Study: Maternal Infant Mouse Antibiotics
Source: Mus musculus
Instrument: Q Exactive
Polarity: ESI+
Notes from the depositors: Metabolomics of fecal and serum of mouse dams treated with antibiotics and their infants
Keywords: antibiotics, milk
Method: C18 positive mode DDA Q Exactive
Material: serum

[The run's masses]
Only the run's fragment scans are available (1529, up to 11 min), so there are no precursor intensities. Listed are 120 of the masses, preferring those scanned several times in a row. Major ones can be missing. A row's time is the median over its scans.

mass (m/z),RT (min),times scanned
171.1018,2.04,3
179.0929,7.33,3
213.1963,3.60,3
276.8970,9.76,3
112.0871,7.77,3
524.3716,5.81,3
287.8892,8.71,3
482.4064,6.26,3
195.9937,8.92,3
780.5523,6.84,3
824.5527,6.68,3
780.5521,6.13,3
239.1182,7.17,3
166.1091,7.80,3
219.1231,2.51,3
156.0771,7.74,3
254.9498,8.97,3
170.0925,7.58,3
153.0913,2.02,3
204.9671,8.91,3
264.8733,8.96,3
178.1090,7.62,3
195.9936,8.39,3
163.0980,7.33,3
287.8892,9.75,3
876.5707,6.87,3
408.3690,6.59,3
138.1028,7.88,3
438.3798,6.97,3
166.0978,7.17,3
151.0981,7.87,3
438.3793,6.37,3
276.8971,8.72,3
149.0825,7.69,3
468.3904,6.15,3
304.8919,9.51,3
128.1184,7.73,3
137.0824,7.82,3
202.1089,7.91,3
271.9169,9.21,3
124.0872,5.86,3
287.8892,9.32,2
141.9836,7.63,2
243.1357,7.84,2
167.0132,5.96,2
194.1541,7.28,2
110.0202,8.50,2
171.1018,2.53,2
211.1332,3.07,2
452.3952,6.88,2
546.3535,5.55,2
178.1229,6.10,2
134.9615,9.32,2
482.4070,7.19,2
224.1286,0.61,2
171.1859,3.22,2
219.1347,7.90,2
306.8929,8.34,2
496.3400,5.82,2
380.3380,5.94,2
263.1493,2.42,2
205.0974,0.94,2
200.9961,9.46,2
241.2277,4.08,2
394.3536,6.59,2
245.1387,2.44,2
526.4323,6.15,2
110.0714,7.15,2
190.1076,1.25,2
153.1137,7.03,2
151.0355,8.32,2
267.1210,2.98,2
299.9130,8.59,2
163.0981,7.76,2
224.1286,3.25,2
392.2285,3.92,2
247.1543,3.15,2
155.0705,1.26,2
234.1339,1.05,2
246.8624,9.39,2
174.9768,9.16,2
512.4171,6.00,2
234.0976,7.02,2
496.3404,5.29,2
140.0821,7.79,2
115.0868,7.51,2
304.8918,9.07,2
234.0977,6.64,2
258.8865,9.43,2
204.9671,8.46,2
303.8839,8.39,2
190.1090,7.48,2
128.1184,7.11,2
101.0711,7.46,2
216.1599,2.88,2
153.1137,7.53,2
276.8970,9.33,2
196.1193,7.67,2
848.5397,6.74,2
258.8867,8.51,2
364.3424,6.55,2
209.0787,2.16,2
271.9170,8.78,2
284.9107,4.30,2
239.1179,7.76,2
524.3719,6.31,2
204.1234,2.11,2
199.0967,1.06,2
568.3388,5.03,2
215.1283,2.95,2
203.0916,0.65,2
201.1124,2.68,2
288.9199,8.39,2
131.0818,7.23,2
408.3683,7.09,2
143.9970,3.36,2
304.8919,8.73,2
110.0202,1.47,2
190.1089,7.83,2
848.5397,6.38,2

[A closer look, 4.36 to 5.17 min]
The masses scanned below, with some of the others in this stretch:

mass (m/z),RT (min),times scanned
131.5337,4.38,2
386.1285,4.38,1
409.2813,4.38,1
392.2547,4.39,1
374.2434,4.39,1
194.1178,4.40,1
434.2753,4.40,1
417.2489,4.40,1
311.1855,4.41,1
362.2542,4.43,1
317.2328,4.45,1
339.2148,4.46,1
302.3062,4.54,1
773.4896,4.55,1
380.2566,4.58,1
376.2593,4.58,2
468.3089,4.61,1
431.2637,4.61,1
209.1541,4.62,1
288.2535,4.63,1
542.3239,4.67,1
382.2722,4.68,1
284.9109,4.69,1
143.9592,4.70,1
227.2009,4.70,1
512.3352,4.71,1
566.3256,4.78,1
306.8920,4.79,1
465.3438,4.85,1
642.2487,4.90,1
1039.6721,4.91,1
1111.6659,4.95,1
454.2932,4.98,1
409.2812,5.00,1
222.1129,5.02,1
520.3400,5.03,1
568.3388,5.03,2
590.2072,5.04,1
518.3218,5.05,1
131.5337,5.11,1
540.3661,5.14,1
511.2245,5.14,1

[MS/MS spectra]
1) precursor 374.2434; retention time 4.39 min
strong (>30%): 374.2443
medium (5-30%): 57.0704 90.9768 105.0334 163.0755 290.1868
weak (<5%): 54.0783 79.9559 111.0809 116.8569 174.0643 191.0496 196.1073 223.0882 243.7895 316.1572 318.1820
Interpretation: Best ion formula, uncertain: C21H32N3O3+. This ion alone may not settle the call. Estimated probability 0.61.
Annotated peaks: m/z 374.2443 C21H32N3O3+ (precursor); m/z 318.1820 C17H24N3O3+; m/z 290.1868 C16H24N3O2+; m/z 163.0755 C10H11O2+; m/z 111.0809 C7H11O+; m/z 105.0334 C7H5O+; m/z 57.0704 C4H9+

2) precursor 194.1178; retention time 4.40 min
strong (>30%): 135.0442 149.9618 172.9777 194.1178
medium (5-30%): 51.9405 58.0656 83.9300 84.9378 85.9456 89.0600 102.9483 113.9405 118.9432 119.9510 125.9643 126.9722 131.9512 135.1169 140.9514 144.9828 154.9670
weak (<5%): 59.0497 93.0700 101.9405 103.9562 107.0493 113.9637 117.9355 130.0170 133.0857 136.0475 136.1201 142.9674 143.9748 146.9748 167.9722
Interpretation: The ion is C11H16NO2+. A better scan would help confirm this. Some main peaks are unassigned, so the spectrum may be mixed.

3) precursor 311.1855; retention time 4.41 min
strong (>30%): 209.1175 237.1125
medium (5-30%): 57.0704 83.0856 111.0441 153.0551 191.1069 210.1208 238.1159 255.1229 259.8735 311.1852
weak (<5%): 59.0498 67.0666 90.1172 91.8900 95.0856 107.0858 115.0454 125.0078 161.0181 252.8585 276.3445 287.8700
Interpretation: Likely formula C17H26O5 ([M+H]+, ion C17H27O5+). Estimated probability 0.80.
Annotated peaks: m/z 311.1852 C17H27O5+ (precursor); m/z 255.1229 C13H19O5+; m/z 237.1125 C13H17O4+; m/z 209.1175 C12H17O3+; m/z 191.1069 C12H15O2+; m/z 153.0551 C8H9O3+; m/z 111.0441 C6H7O2+; m/z 107.0858 C8H11+; m/z 95.0856 C7H11+; m/z 83.0856 C6H11+; m/z 57.0704 C4H9+

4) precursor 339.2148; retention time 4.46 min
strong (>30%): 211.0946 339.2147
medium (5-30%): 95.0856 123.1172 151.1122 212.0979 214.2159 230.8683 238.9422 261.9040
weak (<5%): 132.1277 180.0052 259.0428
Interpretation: Likely formula C17H32O5 ([M+Na]+, ion C17H32NaO5+). A better scan would help confirm this. Estimated probability 0.90.
Annotated peaks: m/z 339.2147 C17H32NaO5+ (precursor); m/z 211.0946 C9H16NaO4+; m/z 151.1122 C10H15O+; m/z 123.1172 C9H15+; m/z 95.0856 C7H11+
Chance of each structure for C17H32O5 [M+Na]+: CCC(CCC(C)O)COC(=O)CCCCCCCC(=O)O (in silico) 0.10; O=C(O)CCCCCCCC(=O)OCCCCCCCCO (in silico) 0.06; other 0.84

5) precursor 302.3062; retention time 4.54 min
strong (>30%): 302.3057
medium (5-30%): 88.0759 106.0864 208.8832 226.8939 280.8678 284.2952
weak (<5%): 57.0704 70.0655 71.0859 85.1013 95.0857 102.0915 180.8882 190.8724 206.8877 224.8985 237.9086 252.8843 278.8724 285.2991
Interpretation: The ion is C18H40NO2+.

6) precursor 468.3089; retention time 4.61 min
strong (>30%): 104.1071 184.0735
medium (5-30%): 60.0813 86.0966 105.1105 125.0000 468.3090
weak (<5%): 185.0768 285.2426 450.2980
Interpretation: Lipid: LPC 14:0 (C22H46NO7P, [M+H]+).
Annotated peaks: m/z 468.3090 C22H47NO7P+ (precursor); m/z 184.0735 C5H15NO4P+; m/z 125.0000 C2H6O4P+; m/z 104.1071 C5H14NO+; m/z 86.0966 C5H12N+; m/z 60.0813 C3H10N+

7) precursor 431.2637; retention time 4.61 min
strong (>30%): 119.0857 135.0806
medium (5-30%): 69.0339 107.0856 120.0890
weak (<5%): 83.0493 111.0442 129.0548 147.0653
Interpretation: Likely formula C22H38O8 ([M+H]+, ion C22H39O8+). Estimated probability 0.72.
Annotated peaks: m/z 135.0806 C9H11O+; m/z 119.0857 C9H11+; m/z 107.0856 C8H11+; m/z 69.0339 C4H5O+

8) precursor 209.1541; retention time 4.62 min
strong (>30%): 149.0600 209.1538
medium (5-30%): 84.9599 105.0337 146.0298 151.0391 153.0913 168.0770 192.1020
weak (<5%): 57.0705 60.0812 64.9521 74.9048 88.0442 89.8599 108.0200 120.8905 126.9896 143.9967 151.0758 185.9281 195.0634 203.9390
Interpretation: Best ion formula, uncertain: C13H21O2+. A better scan would help confirm this.

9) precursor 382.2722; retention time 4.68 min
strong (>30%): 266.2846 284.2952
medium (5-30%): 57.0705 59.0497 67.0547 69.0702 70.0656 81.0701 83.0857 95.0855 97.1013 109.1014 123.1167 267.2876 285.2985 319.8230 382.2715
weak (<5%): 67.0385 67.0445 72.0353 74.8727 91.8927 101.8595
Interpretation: Probably SPBP 18:0;O2, C18H40NO5P, as [M+H]+. Estimated probability 0.89.
Annotated peaks: m/z 382.2715 C18H41NO5P+ (precursor); m/z 284.2952 C18H38NO+; m/z 123.1167 C9H15+; m/z 109.1014 C8H13+; m/z 97.1013 C7H13+; m/z 95.0855 C7H11+; m/z 83.0857 C6H11+; m/z 81.0701 C6H9+; m/z 70.0656 C4H8N+; m/z 69.0702 C5H9+; m/z 67.0547 C5H7+; m/z 59.0497 C3H7O+; m/z 57.0705 C4H9+

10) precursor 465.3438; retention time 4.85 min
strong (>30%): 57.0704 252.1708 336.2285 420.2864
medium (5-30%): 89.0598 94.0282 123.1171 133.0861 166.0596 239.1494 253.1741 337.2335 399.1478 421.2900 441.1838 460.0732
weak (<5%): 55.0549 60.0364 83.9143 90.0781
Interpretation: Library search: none. Formula: undetermined. Mass differences fit C2H7N to 420.2864. Fragments with one fitting formula: 133.0861 C6H13O3+, 123.1171 C9H15+, 89.0598 C4H9O2+, 57.0704 C4H9+. Commonly read as 89.0598 (polyethylene glycol unit), though other structures fit.

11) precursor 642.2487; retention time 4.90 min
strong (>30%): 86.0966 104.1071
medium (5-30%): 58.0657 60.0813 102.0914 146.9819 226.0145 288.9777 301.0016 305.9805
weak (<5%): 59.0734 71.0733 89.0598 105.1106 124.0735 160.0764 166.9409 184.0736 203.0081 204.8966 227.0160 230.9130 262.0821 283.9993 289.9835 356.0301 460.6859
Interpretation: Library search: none. Formula: undetermined. Fragments with one fitting formula: 104.1071 C5H14NO+, 102.0914 C5H12NO+, 86.0966 C5H12N+, 60.0813 C3H10N+, 58.0657 C3H8N+. Commonly read as 104.1071 (choline), though other structures fit.

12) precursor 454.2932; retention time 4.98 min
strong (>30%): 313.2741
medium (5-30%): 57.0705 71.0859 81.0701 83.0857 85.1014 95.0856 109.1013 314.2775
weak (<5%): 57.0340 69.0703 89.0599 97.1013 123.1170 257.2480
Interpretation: [M+H]+ of LPE 16:0, C21H44NO7P (rule-based lipid annotation).
Annotated peaks: m/z 313.2741 C19H37O3+; m/z 123.1170 C9H15+; m/z 109.1013 C8H13+; m/z 95.0856 C7H11+; m/z 85.1014 C6H13+; m/z 83.0857 C6H11+; m/z 81.0701 C6H9+; m/z 71.0859 C5H11+; m/z 69.0703 C5H9+; m/z 57.0705 C4H9+; m/z 57.0340 C3H5O+

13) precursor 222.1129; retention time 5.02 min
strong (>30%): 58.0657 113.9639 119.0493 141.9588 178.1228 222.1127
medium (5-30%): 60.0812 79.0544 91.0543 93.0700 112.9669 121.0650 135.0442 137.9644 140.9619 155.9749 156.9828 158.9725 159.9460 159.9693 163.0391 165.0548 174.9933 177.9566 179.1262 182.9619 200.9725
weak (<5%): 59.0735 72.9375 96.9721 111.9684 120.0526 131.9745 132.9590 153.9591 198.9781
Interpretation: Best ion formula, uncertain: C12H16NO3+. A better scan would help confirm this.

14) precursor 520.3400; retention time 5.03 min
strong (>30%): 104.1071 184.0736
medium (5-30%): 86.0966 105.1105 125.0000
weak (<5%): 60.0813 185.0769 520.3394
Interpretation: lysophosphatidylcholine; LPC 18:2; C26H50NO7P; [M+H]+.
Annotated peaks: m/z 520.3394 C26H51NO7P+ (precursor); m/z 184.0736 C5H15NO4P+; m/z 125.0000 C2H6O4P+; m/z 104.1071 C5H14NO+; m/z 86.0966 C5H12N+; m/z 60.0813 C3H10N+

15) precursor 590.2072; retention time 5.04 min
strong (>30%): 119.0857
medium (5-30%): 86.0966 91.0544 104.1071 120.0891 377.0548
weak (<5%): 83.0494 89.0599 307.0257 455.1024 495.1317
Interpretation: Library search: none. Formula: undetermined. Fragments with one fitting formula: 119.0857 C9H11+, 104.1071 C5H14NO+, 91.0544 C7H7+, 86.0966 C5H12N+. Commonly read as 104.1071 (choline), 91.0544 (benzyl or tropylium), though other structures fit.

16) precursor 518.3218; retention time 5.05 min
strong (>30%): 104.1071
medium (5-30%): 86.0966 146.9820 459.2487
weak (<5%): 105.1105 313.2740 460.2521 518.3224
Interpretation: [M+Na]+ of LPC 16:0, C24H50NO7P; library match, given at the level the spectrum supports. Branching and the place of the chain on the backbone are not determined. (lysophosphatidylcholine).
Annotated peaks: m/z 518.3224 C24H50NNaO7P+ (precursor); m/z 459.2487 C21H41NaO7P+; m/z 313.2740 C19H37O3+; m/z 146.9820 C2H5NaO4P+; m/z 104.1071 C5H14NO+; m/z 86.0966 C5H12N+

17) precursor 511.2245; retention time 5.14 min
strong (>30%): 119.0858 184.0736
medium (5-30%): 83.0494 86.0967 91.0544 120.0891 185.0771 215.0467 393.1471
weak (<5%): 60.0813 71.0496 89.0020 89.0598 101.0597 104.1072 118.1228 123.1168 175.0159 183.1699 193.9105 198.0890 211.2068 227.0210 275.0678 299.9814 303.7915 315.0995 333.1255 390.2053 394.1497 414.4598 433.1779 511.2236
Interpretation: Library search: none. Formula candidates: C21H40N2O8PS+, score 0.50. Fragments with one fitting formula: 119.0858 C9H11+, 91.0544 C7H7+, 86.0967 C5H12N+, 83.0494 C5H7O+. Commonly read as 91.0544 (benzyl or tropylium), though other structures fit.

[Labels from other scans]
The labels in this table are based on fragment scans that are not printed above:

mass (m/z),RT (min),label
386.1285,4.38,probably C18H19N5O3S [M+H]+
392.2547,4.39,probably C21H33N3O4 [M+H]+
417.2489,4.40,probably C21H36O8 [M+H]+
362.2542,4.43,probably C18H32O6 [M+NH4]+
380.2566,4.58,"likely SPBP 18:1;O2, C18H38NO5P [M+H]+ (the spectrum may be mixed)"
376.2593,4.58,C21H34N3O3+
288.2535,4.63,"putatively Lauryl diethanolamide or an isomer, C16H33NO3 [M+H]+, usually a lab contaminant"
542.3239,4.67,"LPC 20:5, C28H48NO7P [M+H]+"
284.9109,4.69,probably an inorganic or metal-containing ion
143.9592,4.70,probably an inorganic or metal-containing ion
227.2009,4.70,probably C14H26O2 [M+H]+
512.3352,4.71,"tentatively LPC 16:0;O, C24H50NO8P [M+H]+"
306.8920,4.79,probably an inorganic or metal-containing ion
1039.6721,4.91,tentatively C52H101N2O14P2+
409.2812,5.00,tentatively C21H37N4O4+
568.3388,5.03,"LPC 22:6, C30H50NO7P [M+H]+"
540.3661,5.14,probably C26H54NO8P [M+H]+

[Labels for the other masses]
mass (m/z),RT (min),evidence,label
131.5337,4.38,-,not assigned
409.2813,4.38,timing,probably [M+NH4]+ of the molecule that gives 392.2547 (C21H33N3O4)
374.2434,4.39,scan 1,tentatively C21H32N3O3+
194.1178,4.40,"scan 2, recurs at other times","probably C11H16NO2+ (the spectrum may be mixed) (perhaps background, or a peak's tail)"
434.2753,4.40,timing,probably [M+NH4]+ of the molecule that gives 417.2489 (C21H36O8)
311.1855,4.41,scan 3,probably C17H26O5 [M+H]+
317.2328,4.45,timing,probably [M+H]+ of the molecule that gives 339.2148 (C17H32O5)
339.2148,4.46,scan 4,probably C17H32O5 [M+Na]+
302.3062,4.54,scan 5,probably C18H40NO2+
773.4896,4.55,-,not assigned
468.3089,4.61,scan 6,"LPC 14:0, C22H46NO7P [M+H]+"
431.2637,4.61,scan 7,probably C22H38O8 [M+H]+
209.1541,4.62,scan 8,tentatively C13H21O2+
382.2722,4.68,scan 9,"likely SPBP 18:0;O2, C18H40NO5P [M+H]+"
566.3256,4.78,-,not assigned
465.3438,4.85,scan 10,not assigned
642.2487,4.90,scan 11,not assigned
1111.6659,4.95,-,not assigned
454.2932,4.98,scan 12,"LPE 16:0, C21H44NO7P [M+H]+"
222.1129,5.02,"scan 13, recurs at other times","tentatively C12H16NO3+ (perhaps background, or a peak's tail)"
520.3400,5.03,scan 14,"LPC 18:2, C26H50NO7P [M+H]+"
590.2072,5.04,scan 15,not assigned
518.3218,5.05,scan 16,"putatively LPC 16:0, C24H50NO7P [M+Na]+"
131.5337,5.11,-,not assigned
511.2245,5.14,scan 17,not assigned

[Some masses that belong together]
- At 4.39 min, 2 masses probably come from one molecule, C21H33N3O4: 392.2547 [M+H]+ and 409.2813 [M+NH4]+.
- At 4.40 min, 2 masses probably come from one molecule, C21H36O8: 417.2489 [M+H]+ and 434.2753 [M+NH4]+.
- At 4.46 min, 2 masses probably come from one molecule, C17H32O5: 339.2148 [M+Na]+ and 317.2328 [M+H]+.